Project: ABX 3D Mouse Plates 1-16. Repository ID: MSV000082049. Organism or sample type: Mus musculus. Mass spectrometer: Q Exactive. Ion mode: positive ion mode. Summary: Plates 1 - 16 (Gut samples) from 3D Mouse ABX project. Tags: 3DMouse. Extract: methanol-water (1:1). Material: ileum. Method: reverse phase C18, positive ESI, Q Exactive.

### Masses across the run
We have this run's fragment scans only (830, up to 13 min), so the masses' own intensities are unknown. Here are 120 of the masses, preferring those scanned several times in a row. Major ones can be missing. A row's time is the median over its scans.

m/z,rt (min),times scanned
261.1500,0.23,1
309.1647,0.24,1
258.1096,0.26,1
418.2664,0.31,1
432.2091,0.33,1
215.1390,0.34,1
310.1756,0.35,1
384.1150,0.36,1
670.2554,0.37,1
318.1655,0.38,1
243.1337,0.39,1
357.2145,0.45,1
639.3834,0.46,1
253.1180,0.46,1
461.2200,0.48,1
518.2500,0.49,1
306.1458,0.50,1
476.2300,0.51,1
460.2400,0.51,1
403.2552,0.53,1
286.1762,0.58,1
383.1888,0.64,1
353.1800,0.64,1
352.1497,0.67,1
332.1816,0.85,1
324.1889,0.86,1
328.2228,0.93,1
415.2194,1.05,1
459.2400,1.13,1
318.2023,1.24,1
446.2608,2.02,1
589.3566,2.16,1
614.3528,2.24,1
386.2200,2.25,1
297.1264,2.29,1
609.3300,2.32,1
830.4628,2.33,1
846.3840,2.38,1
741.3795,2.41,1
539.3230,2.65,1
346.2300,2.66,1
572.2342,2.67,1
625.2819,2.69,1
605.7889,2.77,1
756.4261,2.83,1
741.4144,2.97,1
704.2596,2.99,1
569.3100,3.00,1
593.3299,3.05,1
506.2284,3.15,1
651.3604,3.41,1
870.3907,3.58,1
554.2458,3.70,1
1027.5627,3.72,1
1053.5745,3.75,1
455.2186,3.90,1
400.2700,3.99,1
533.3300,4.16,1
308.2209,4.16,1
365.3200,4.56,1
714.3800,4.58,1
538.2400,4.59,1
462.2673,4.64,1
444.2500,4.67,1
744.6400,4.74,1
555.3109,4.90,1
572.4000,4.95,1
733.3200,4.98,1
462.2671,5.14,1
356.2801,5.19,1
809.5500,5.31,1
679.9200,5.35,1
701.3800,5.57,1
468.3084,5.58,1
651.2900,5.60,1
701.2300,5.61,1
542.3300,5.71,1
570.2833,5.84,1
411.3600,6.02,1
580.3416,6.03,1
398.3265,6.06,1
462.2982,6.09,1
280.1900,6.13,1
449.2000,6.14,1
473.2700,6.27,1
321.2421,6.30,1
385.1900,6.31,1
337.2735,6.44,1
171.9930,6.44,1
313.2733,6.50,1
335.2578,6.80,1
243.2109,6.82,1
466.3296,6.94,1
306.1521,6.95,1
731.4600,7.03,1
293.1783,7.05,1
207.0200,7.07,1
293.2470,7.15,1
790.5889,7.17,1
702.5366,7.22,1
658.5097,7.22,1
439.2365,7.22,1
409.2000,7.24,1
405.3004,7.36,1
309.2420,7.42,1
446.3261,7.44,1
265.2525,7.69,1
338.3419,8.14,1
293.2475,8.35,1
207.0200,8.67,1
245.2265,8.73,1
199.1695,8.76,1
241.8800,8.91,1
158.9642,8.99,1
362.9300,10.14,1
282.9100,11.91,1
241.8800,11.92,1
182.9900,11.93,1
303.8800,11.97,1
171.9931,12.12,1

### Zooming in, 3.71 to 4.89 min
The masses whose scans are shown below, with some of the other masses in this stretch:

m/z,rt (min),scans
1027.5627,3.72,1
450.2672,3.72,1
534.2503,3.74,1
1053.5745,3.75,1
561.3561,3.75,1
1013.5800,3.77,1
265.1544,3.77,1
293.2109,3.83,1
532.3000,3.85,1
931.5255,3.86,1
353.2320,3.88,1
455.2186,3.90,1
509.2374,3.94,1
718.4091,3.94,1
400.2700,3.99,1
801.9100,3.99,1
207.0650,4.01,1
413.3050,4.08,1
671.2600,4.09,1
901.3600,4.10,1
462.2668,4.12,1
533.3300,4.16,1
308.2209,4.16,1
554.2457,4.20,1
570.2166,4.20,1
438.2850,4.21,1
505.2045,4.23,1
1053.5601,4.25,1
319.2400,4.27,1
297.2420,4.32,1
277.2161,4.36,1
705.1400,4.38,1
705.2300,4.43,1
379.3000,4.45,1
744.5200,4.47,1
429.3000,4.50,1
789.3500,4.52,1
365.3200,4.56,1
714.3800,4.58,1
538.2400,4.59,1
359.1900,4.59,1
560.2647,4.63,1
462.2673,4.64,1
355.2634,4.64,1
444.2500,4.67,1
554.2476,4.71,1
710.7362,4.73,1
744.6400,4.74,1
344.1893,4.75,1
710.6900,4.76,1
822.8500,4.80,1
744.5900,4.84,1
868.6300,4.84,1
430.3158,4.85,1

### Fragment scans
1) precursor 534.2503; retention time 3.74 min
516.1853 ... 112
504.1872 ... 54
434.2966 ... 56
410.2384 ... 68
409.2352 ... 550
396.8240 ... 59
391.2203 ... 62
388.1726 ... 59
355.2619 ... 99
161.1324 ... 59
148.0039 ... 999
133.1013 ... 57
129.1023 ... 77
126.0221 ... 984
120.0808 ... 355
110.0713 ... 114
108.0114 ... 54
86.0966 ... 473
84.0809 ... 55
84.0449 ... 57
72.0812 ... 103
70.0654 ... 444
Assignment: C26H41NNaO7S+; most likely C26H41NO7S as [M+Na]+. No structure assigned. Estimated probability 0.71. Likely class: Steroids and steroid derivatives. This ion alone may not settle the call.
Peaks:
m/z 409.2352 C24H34NaO4+
m/z 355.2619 C22H36NaO2+
m/z 161.1324 C12H17+
m/z 133.1013 C10H13+
m/z 126.0221 C2H8NO3S+
m/z 120.0808 C8H10N+
m/z 108.0114 C2H6NO2S+
m/z 86.0966 C5H12N+
m/z 84.0809 C5H10N+
m/z 84.0449 C4H6NO+
m/z 72.0812 C4H10N+
m/z 70.0654 C4H8N+

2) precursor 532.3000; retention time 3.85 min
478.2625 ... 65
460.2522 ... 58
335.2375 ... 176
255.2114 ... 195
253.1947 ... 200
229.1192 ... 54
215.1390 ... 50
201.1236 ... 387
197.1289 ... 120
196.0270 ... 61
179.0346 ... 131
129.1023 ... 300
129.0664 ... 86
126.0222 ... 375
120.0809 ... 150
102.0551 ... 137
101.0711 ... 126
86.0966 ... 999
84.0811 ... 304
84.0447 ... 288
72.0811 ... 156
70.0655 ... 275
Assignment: Fragments with one fitting formula: 129.1023 C6H13N2O+, 129.0664 C5H9N2O2+, 120.0809 C8H10N+, 102.0551 C4H8NO2+, 101.0711 C4H9N2O+, 86.0966 C5H12N+, 84.0811 C5H10N+, 84.0447 C4H6NO+, 72.0811 C4H10N+, 70.0655 C4H8N+. Commonly read as 120.0809 (phenylalanine immonium), 86.0966 (leucine or isoleucine immonium), 84.0811 (lysine or pipecolate immonium), though other structures fit.

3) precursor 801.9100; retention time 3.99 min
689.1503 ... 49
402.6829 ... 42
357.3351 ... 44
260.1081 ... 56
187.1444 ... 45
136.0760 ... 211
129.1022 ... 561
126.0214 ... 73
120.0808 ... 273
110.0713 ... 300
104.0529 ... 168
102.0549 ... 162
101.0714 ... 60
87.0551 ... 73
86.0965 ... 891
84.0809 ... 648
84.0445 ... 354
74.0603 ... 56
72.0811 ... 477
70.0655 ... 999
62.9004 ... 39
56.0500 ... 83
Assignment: Fragments with one fitting formula: 136.0760 C8H10NO+, 129.1022 C6H13N2O+, 120.0808 C8H10N+, 110.0713 C5H8N3+, 102.0549 C4H8NO2+, 101.0714 C4H9N2O+, 87.0551 C3H7N2O+, 86.0965 C5H12N+, 84.0809 C5H10N+, 84.0445 C4H6NO+, 74.0603 C3H8NO+, 72.0811 C4H10N+, 70.0655 C4H8N+, 56.0500 C3H6N+. Commonly read as 136.0760 (tyrosine immonium), 120.0808 (phenylalanine immonium), 110.0713 (histidine immonium), though other structures fit.

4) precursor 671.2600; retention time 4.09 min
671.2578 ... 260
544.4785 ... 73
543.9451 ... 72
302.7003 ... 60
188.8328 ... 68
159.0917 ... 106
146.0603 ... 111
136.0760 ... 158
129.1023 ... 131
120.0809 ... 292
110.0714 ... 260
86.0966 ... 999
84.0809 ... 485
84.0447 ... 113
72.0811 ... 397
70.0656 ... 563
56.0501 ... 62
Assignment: Fragments with one fitting formula: 159.0917 C10H11N2+, 136.0760 C8H10NO+, 129.1023 C6H13N2O+, 120.0809 C8H10N+, 110.0714 C5H8N3+, 86.0966 C5H12N+, 84.0809 C5H10N+, 84.0447 C4H6NO+, 72.0811 C4H10N+, 70.0656 C4H8N+, 56.0501 C3H6N+. Commonly read as 136.0760 (tyrosine immonium), 120.0809 (phenylalanine immonium), 110.0714 (histidine immonium), though other structures fit. Tentative formulas, best first: C37H39N2O10+ 0.15.

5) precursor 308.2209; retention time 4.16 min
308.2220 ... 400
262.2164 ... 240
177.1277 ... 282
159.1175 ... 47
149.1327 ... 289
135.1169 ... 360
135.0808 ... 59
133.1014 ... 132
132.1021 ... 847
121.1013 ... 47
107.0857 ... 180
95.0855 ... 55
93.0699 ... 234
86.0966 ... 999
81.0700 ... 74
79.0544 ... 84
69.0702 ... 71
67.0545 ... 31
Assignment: Level 3: related to FA 10:2 amide of leucine, with +C2H2 (+26.0157 Da). Likely C18H29NO3, observed as [M+H]+. Probably C2H2 more (two carbons and a double bond); the site is not known. The link is tentative.
Peaks:
m/z 308.2220 C18H30NO3+ precursor
m/z 262.2164 C17H28NO+ (loss of CH2O2)
m/z 177.1277 C12H17O+
m/z 159.1175 C12H15+
m/z 149.1327 C11H17+
m/z 135.1169 C10H15+
m/z 133.1014 C10H13+
m/z 132.1021 C6H14NO2+
m/z 121.1013 C9H13+
m/z 107.0857 C8H11+
m/z 95.0855 C7H11+
m/z 93.0699 C7H9+
m/z 86.0966 C5H12N+
m/z 81.0700 C6H9+
m/z 79.0544 C6H7+
m/z 69.0702 C5H9+
m/z 67.0545 C5H7+

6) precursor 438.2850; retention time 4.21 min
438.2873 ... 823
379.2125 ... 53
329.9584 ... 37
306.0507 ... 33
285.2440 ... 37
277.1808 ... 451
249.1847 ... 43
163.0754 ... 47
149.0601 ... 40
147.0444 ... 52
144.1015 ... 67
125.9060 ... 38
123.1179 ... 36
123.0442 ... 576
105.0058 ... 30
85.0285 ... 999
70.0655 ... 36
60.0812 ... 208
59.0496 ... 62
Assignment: acylcarnitine; CAR 17:4;O2; C24H39NO6; [M+H]+.
Peaks:
m/z 438.2873 C24H40NO6+ precursor
m/z 379.2125 C21H31O6+ (loss of C3H9N)
m/z 277.1808 C17H25O3+
m/z 249.1847 C16H25O2+
m/z 163.0754 C10H11O2+
m/z 149.0601 C9H9O2+
m/z 147.0444 C9H7O2+
m/z 144.1015 C7H14NO2+
m/z 123.0442 C7H7O2+
m/z 85.0285 C4H5O2+
m/z 60.0812 C3H10N+
m/z 59.0496 C3H7O+

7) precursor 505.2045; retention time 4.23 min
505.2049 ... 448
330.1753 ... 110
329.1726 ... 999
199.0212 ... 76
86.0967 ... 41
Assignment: C24H34NaO10+; most likely C24H34O10 as [M+Na]+. No structure assigned. Estimated probability 0.95.
Peaks:
m/z 505.2049 C24H34NaO10+ precursor
m/z 329.1726 C18H26NaO4+
m/z 199.0212 C6H8NaO6+

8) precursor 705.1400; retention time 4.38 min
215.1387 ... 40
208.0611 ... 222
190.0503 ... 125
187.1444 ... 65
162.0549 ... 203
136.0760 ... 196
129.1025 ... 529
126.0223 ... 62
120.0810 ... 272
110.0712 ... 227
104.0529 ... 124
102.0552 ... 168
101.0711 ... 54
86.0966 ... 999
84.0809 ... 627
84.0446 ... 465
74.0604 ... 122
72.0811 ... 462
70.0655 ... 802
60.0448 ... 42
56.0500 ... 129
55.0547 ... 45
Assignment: Fragments with one fitting formula: 136.0760 C8H10NO+, 129.1025 C6H13N2O+, 120.0810 C8H10N+, 110.0712 C5H8N3+, 102.0552 C4H8NO2+, 101.0711 C4H9N2O+, 86.0966 C5H12N+, 84.0809 C5H10N+, 84.0446 C4H6NO+, 74.0604 C3H8NO+, 72.0811 C4H10N+, 70.0655 C4H8N+, 56.0500 C3H6N+. Commonly read as 136.0760 (tyrosine immonium), 120.0810 (phenylalanine immonium), 110.0712 (histidine immonium), though other structures fit.

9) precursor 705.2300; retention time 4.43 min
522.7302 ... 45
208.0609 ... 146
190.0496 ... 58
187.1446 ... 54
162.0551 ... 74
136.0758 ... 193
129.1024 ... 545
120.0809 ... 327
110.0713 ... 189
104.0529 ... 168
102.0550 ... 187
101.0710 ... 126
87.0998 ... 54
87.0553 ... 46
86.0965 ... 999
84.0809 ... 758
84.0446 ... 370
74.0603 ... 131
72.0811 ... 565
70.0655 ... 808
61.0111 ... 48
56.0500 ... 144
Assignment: Tentative formulas, best first: C24H41N4O20+ 0.69. The first would be C24H40N4O20 as [M+H]+. Assuming C24H41N4O20+: peaks explained: 208.0609 C10H10NO4+, 190.0496 C10H8NO3+, 187.1446 C9H19N2O2+, 162.0551 C9H8NO2+, 136.0758 C8H10NO+, 129.1024 C6H13N2O+, 120.0809 C8H10N+, 110.0713 C5H8N3+, 102.0550 C4H8NO2+, 101.0710 C4H9N2O+, 87.0553 C3H7N2O+, 86.0965 C5H12N+, 84.0809 C5H10N+, 84.0446 C4H6NO+, 74.0603 C3H8NO+, 72.0811 C4H10N+, 70.0655 C4H8N+, 56.0500 C3H6N+.

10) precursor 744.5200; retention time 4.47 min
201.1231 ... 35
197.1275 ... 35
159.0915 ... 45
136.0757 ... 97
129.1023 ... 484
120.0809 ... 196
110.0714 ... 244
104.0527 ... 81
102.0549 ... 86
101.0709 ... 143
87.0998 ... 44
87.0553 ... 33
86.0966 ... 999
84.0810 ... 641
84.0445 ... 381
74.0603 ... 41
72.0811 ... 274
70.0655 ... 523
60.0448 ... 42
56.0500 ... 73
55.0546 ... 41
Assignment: Fragments with one fitting formula: 136.0757 C8H10NO+, 129.1023 C6H13N2O+, 120.0809 C8H10N+, 110.0714 C5H8N3+, 102.0549 C4H8NO2+, 101.0709 C4H9N2O+, 86.0966 C5H12N+, 84.0810 C5H10N+, 84.0445 C4H6NO+, 72.0811 C4H10N+, 70.0655 C4H8N+, 56.0500 C3H6N+. Commonly read as 120.0809 (phenylalanine immonium), 110.0714 (histidine immonium), 86.0966 (leucine or isoleucine immonium), though other structures fit.

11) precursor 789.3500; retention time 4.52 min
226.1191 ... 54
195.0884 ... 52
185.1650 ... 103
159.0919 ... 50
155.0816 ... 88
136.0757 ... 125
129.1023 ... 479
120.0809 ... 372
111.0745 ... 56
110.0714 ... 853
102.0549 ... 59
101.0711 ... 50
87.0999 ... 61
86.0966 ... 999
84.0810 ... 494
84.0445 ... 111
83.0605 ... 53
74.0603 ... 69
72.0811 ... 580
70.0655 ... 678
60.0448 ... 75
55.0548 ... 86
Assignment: Fragments with one fitting formula: 155.0816 C7H11N2O2+, 136.0757 C8H10NO+, 129.1023 C6H13N2O+, 120.0809 C8H10N+, 110.0714 C5H8N3+, 102.0549 C4H8NO2+, 101.0711 C4H9N2O+, 86.0966 C5H12N+, 84.0810 C5H10N+, 84.0445 C4H6NO+, 83.0605 C4H7N2+, 74.0603 C3H8NO+, 72.0811 C4H10N+, 70.0655 C4H8N+, 60.0448 C2H6NO+, 55.0548 C4H7+. Commonly read as 120.0809 (phenylalanine immonium), 110.0714 (histidine immonium), 86.0966 (leucine or isoleucine immonium), though other structures fit.

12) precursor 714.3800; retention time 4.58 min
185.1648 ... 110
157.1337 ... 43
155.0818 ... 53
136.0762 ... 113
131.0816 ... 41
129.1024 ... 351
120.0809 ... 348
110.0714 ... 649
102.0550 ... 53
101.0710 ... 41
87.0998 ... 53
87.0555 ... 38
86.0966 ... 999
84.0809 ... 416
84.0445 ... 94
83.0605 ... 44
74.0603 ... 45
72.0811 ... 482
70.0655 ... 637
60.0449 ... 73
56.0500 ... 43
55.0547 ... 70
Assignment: Fragments with one fitting formula: 155.0818 C7H11N2O2+, 136.0762 C8H10NO+, 129.1024 C6H13N2O+, 120.0809 C8H10N+, 110.0714 C5H8N3+, 102.0550 C4H8NO2+, 86.0966 C5H12N+, 84.0809 C5H10N+, 84.0445 C4H6NO+, 72.0811 C4H10N+, 70.0655 C4H8N+, 60.0449 C2H6NO+, 55.0547 C4H7+. Commonly read as 120.0809 (phenylalanine immonium), 110.0714 (histidine immonium), 86.0966 (leucine or isoleucine immonium), though other structures fit.

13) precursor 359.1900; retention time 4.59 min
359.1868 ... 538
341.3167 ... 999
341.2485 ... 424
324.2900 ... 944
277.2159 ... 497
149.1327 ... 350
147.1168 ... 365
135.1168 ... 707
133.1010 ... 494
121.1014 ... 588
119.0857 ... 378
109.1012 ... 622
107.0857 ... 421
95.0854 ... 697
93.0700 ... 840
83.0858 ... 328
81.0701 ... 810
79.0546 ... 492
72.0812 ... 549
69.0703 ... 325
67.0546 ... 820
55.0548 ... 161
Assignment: Fragments with one fitting formula: 149.1327 C11H17+, 147.1168 C11H15+, 135.1168 C10H15+, 133.1010 C10H13+, 121.1014 C9H13+, 119.0857 C9H11+, 109.1012 C8H13+, 107.0857 C8H11+, 95.0854 C7H11+, 93.0700 C7H9+, 83.0858 C6H11+, 81.0701 C6H9+, 79.0546 C6H7+, 72.0812 C4H10N+, 69.0703 C5H9+, 67.0546 C5H7+, 55.0548 C4H7+.

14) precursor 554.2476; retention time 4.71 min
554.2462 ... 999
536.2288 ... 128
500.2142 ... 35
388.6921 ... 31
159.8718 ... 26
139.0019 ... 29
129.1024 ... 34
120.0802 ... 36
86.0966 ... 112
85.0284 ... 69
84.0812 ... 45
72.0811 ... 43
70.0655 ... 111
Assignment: Fragments with one fitting formula: 129.1024 C6H13N2O+, 86.0966 C5H12N+, 85.0284 C4H5O2+, 84.0812 C5H10N+, 72.0811 C4H10N+, 70.0655 C4H8N+. Commonly read as 86.0966 (leucine or isoleucine immonium), 84.0812 (lysine or pipecolate immonium), 70.0655 (proline immonium), though other structures fit.

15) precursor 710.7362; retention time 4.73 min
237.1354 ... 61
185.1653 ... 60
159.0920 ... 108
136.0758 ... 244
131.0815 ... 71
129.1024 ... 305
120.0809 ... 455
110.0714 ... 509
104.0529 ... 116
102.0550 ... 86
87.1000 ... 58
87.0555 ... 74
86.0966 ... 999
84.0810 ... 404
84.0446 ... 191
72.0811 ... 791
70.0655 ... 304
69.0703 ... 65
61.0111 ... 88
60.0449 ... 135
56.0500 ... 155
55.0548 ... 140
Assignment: Fragments with one fitting formula: 159.0920 C10H11N2+, 136.0758 C8H10NO+, 131.0815 C5H11N2O2+, 129.1024 C6H13N2O+, 120.0809 C8H10N+, 110.0714 C5H8N3+, 102.0550 C4H8NO2+, 87.0555 C3H7N2O+, 86.0966 C5H12N+, 84.0810 C5H10N+, 84.0446 C4H6NO+, 72.0811 C4H10N+, 70.0655 C4H8N+, 69.0703 C5H9+, 60.0449 C2H6NO+, 56.0500 C3H6N+, 55.0548 C4H7+. Commonly read as 136.0758 (tyrosine immonium), 120.0809 (phenylalanine immonium), 110.0714 (histidine immonium), though other structures fit.

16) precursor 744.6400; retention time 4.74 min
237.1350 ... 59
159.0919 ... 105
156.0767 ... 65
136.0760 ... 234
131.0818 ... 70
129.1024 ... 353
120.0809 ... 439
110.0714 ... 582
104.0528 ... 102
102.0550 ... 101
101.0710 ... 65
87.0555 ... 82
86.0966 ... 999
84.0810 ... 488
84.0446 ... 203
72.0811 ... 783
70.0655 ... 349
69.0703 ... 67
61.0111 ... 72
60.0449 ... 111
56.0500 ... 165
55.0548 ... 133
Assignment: Fragments with one fitting formula: 159.0919 C10H11N2+, 156.0767 C6H10N3O2+, 136.0760 C8H10NO+, 131.0818 C5H11N2O2+, 129.1024 C6H13N2O+, 120.0809 C8H10N+, 110.0714 C5H8N3+, 102.0550 C4H8NO2+, 101.0710 C4H9N2O+, 87.0555 C3H7N2O+, 86.0966 C5H12N+, 84.0810 C5H10N+, 84.0446 C4H6NO+, 72.0811 C4H10N+, 70.0655 C4H8N+, 69.0703 C5H9+, 60.0449 C2H6NO+, 56.0500 C3H6N+, 55.0548 C4H7+. Commonly read as 136.0760 (tyrosine immonium), 120.0809 (phenylalanine immonium), 110.0714 (histidine immonium), though other structures fit.

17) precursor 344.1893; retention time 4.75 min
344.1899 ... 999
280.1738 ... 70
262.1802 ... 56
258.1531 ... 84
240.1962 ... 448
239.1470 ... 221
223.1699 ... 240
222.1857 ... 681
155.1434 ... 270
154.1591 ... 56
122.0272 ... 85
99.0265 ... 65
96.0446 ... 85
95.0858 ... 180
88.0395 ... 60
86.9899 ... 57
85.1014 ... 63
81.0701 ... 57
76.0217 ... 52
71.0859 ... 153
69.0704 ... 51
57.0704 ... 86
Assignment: C17H30NO4S+; most likely C17H29NO4S as [M+H]+. No structure assigned. Estimated probability 0.76. Likely class: Carboxylic acids and derivatives.
Peaks:
m/z 344.1899 C17H30NO4S+ precursor
m/z 280.1738 C16H26NOS+ (loss of CH2O2 + H2O)
m/z 262.1802 C16H24NO2+
m/z 258.1531 C13H24NO2S+ (loss of C4H6O2)
m/z 240.1962 C14H26NO2+
m/z 239.1470 C14H23OS+
m/z 223.1699 C14H23O2+
m/z 222.1857 C14H24NO+
m/z 155.1434 C10H19O+
m/z 154.1591 C10H20N+
m/z 122.0272 C3H8NO2S+
m/z 99.0265 C5H7S+
m/z 96.0446 C5H6NO+
m/z 95.0858 C7H11+
m/z 88.0395 C3H6NO2+
m/z 86.9899 C3H3OS+
m/z 85.1014 C6H13+
m/z 81.0701 C6H9+
m/z 76.0217 C2H6NS+
m/z 71.0859 C5H11+
m/z 69.0704 C5H9+
m/z 57.0704 C4H9+

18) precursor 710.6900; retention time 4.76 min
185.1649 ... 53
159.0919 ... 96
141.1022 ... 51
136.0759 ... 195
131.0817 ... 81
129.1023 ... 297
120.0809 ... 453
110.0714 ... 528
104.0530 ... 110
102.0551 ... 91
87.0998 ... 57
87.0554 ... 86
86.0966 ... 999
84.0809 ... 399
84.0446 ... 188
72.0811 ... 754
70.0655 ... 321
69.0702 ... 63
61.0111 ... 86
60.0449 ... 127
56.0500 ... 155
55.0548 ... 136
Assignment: Fragments with one fitting formula: 159.0919 C10H11N2+, 141.1022 C7H13N2O+, 136.0759 C8H10NO+, 131.0817 C5H11N2O2+, 129.1023 C6H13N2O+, 120.0809 C8H10N+, 110.0714 C5H8N3+, 102.0551 C4H8NO2+, 87.0554 C3H7N2O+, 86.0966 C5H12N+, 84.0809 C5H10N+, 84.0446 C4H6NO+, 72.0811 C4H10N+, 70.0655 C4H8N+, 69.0702 C5H9+, 60.0449 C2H6NO+, 56.0500 C3H6N+, 55.0548 C4H7+. Commonly read as 136.0759 (tyrosine immonium), 120.0809 (phenylalanine immonium), 110.0714 (histidine immonium), though other structures fit.

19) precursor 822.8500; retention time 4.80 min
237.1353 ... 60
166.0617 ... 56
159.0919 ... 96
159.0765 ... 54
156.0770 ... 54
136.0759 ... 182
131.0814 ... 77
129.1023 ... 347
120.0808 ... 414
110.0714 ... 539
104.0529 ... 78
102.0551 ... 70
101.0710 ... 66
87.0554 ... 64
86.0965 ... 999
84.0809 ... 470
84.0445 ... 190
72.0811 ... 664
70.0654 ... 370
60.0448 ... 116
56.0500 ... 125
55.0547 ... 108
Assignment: Fragments with one fitting formula: 159.0919 C10H11N2+, 159.0765 C6H11N2O3+, 156.0770 C6H10N3O2+, 136.0759 C8H10NO+, 131.0814 C5H11N2O2+, 129.1023 C6H13N2O+, 120.0808 C8H10N+, 110.0714 C5H8N3+, 102.0551 C4H8NO2+, 101.0710 C4H9N2O+, 87.0554 C3H7N2O+, 86.0965 C5H12N+, 84.0809 C5H10N+, 84.0445 C4H6NO+, 72.0811 C4H10N+, 70.0654 C4H8N+, 60.0448 C2H6NO+, 56.0500 C3H6N+, 55.0547 C4H7+. Commonly read as 136.0759 (tyrosine immonium), 120.0808 (phenylalanine immonium), 110.0714 (histidine immonium), though other structures fit.

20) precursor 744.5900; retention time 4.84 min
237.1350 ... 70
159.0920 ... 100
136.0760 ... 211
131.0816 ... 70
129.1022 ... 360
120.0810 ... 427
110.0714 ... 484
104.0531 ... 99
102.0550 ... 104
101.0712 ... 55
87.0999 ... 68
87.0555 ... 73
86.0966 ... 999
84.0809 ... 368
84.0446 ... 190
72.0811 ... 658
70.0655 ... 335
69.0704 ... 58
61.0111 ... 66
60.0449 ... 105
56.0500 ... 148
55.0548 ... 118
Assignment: Fragments with one fitting formula: 159.0920 C10H11N2+, 136.0760 C8H10NO+, 131.0816 C5H11N2O2+, 129.1022 C6H13N2O+, 120.0810 C8H10N+, 110.0714 C5H8N3+, 102.0550 C4H8NO2+, 101.0712 C4H9N2O+, 87.0555 C3H7N2O+, 86.0966 C5H12N+, 84.0809 C5H10N+, 84.0446 C4H6NO+, 72.0811 C4H10N+, 70.0655 C4H8N+, 69.0704 C5H9+, 60.0449 C2H6NO+, 56.0500 C3H6N+, 55.0548 C4H7+. Commonly read as 136.0760 (tyrosine immonium), 120.0810 (phenylalanine immonium), 110.0714 (histidine immonium), though other structures fit.

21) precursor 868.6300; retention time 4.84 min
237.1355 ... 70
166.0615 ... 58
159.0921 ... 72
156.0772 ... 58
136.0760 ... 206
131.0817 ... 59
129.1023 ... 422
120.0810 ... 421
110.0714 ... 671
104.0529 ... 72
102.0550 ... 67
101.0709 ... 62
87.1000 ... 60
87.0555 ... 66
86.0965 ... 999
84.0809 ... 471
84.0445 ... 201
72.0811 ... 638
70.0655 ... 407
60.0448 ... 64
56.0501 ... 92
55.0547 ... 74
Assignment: Fragments with one fitting formula: 159.0921 C10H11N2+, 156.0772 C6H10N3O2+, 136.0760 C8H10NO+, 131.0817 C5H11N2O2+, 129.1023 C6H13N2O+, 120.0810 C8H10N+, 110.0714 C5H8N3+, 102.0550 C4H8NO2+, 101.0709 C4H9N2O+, 87.0555 C3H7N2O+, 86.0965 C5H12N+, 84.0809 C5H10N+, 84.0445 C4H6NO+, 72.0811 C4H10N+, 70.0655 C4H8N+, 60.0448 C2H6NO+, 56.0501 C3H6N+, 55.0547 C4H7+. Commonly read as 136.0760 (tyrosine immonium), 120.0810 (phenylalanine immonium), 110.0714 (histidine immonium), though other structures fit.

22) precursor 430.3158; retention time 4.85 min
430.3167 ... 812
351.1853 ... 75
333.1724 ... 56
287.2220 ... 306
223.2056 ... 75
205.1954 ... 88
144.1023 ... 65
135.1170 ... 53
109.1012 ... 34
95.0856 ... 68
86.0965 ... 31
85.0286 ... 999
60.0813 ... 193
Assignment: acylcarnitine; CAR 16:1;O2; C23H43NO6; [M+H]+.
Peaks:
m/z 430.3167 C23H44NO6+ precursor
m/z 287.2220 C16H31O4+
m/z 223.2056 C15H27O+
m/z 205.1954 C15H25+
m/z 144.1023 C7H14NO2+
m/z 135.1170 C10H15+
m/z 95.0856 C7H11+
m/z 85.0286 C4H5O2+
m/z 60.0813 C3H10N+

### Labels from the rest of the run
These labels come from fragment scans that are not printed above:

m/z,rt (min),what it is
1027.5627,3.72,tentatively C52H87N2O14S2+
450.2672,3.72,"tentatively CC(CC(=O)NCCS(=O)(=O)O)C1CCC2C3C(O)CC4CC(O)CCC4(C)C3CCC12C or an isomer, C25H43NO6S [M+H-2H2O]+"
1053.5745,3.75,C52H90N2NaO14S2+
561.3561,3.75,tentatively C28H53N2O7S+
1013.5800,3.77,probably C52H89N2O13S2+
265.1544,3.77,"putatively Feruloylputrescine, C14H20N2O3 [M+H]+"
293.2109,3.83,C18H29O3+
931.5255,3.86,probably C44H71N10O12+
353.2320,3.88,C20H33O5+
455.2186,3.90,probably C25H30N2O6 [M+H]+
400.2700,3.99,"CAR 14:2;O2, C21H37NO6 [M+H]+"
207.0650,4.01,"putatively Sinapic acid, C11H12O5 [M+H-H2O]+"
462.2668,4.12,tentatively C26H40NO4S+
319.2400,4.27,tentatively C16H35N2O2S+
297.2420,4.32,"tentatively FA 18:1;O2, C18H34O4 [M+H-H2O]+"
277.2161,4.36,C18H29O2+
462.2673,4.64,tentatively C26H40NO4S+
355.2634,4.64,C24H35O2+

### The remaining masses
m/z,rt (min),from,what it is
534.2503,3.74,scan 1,probably C26H41NO7S [M+Na]+
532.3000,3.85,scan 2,unassigned
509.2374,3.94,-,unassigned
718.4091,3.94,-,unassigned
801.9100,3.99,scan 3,unassigned
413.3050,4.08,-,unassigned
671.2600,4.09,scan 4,unassigned
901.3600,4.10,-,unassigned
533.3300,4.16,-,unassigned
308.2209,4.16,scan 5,probably C18H29NO3 [M+H]+
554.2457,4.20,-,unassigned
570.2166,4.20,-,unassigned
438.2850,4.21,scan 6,"CAR 17:4;O2, C24H39NO6 [M+H]+"
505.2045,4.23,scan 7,probably C24H34O10 [M+Na]+
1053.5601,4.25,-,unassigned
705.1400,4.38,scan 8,unassigned
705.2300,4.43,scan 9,unassigned
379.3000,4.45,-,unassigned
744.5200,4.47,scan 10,unassigned
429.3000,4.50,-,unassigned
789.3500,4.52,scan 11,unassigned
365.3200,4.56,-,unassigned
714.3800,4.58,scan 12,unassigned
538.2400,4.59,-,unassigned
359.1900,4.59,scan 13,unassigned
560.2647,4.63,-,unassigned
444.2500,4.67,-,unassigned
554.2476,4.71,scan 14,unassigned
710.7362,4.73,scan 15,unassigned
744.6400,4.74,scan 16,unassigned
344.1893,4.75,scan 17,probably C17H29NO4S [M+H]+
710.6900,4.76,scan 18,unassigned
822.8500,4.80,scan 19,unassigned
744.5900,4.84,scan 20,unassigned
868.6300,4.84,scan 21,unassigned
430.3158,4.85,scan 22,"CAR 16:1;O2, C23H43NO6 [M+H]+"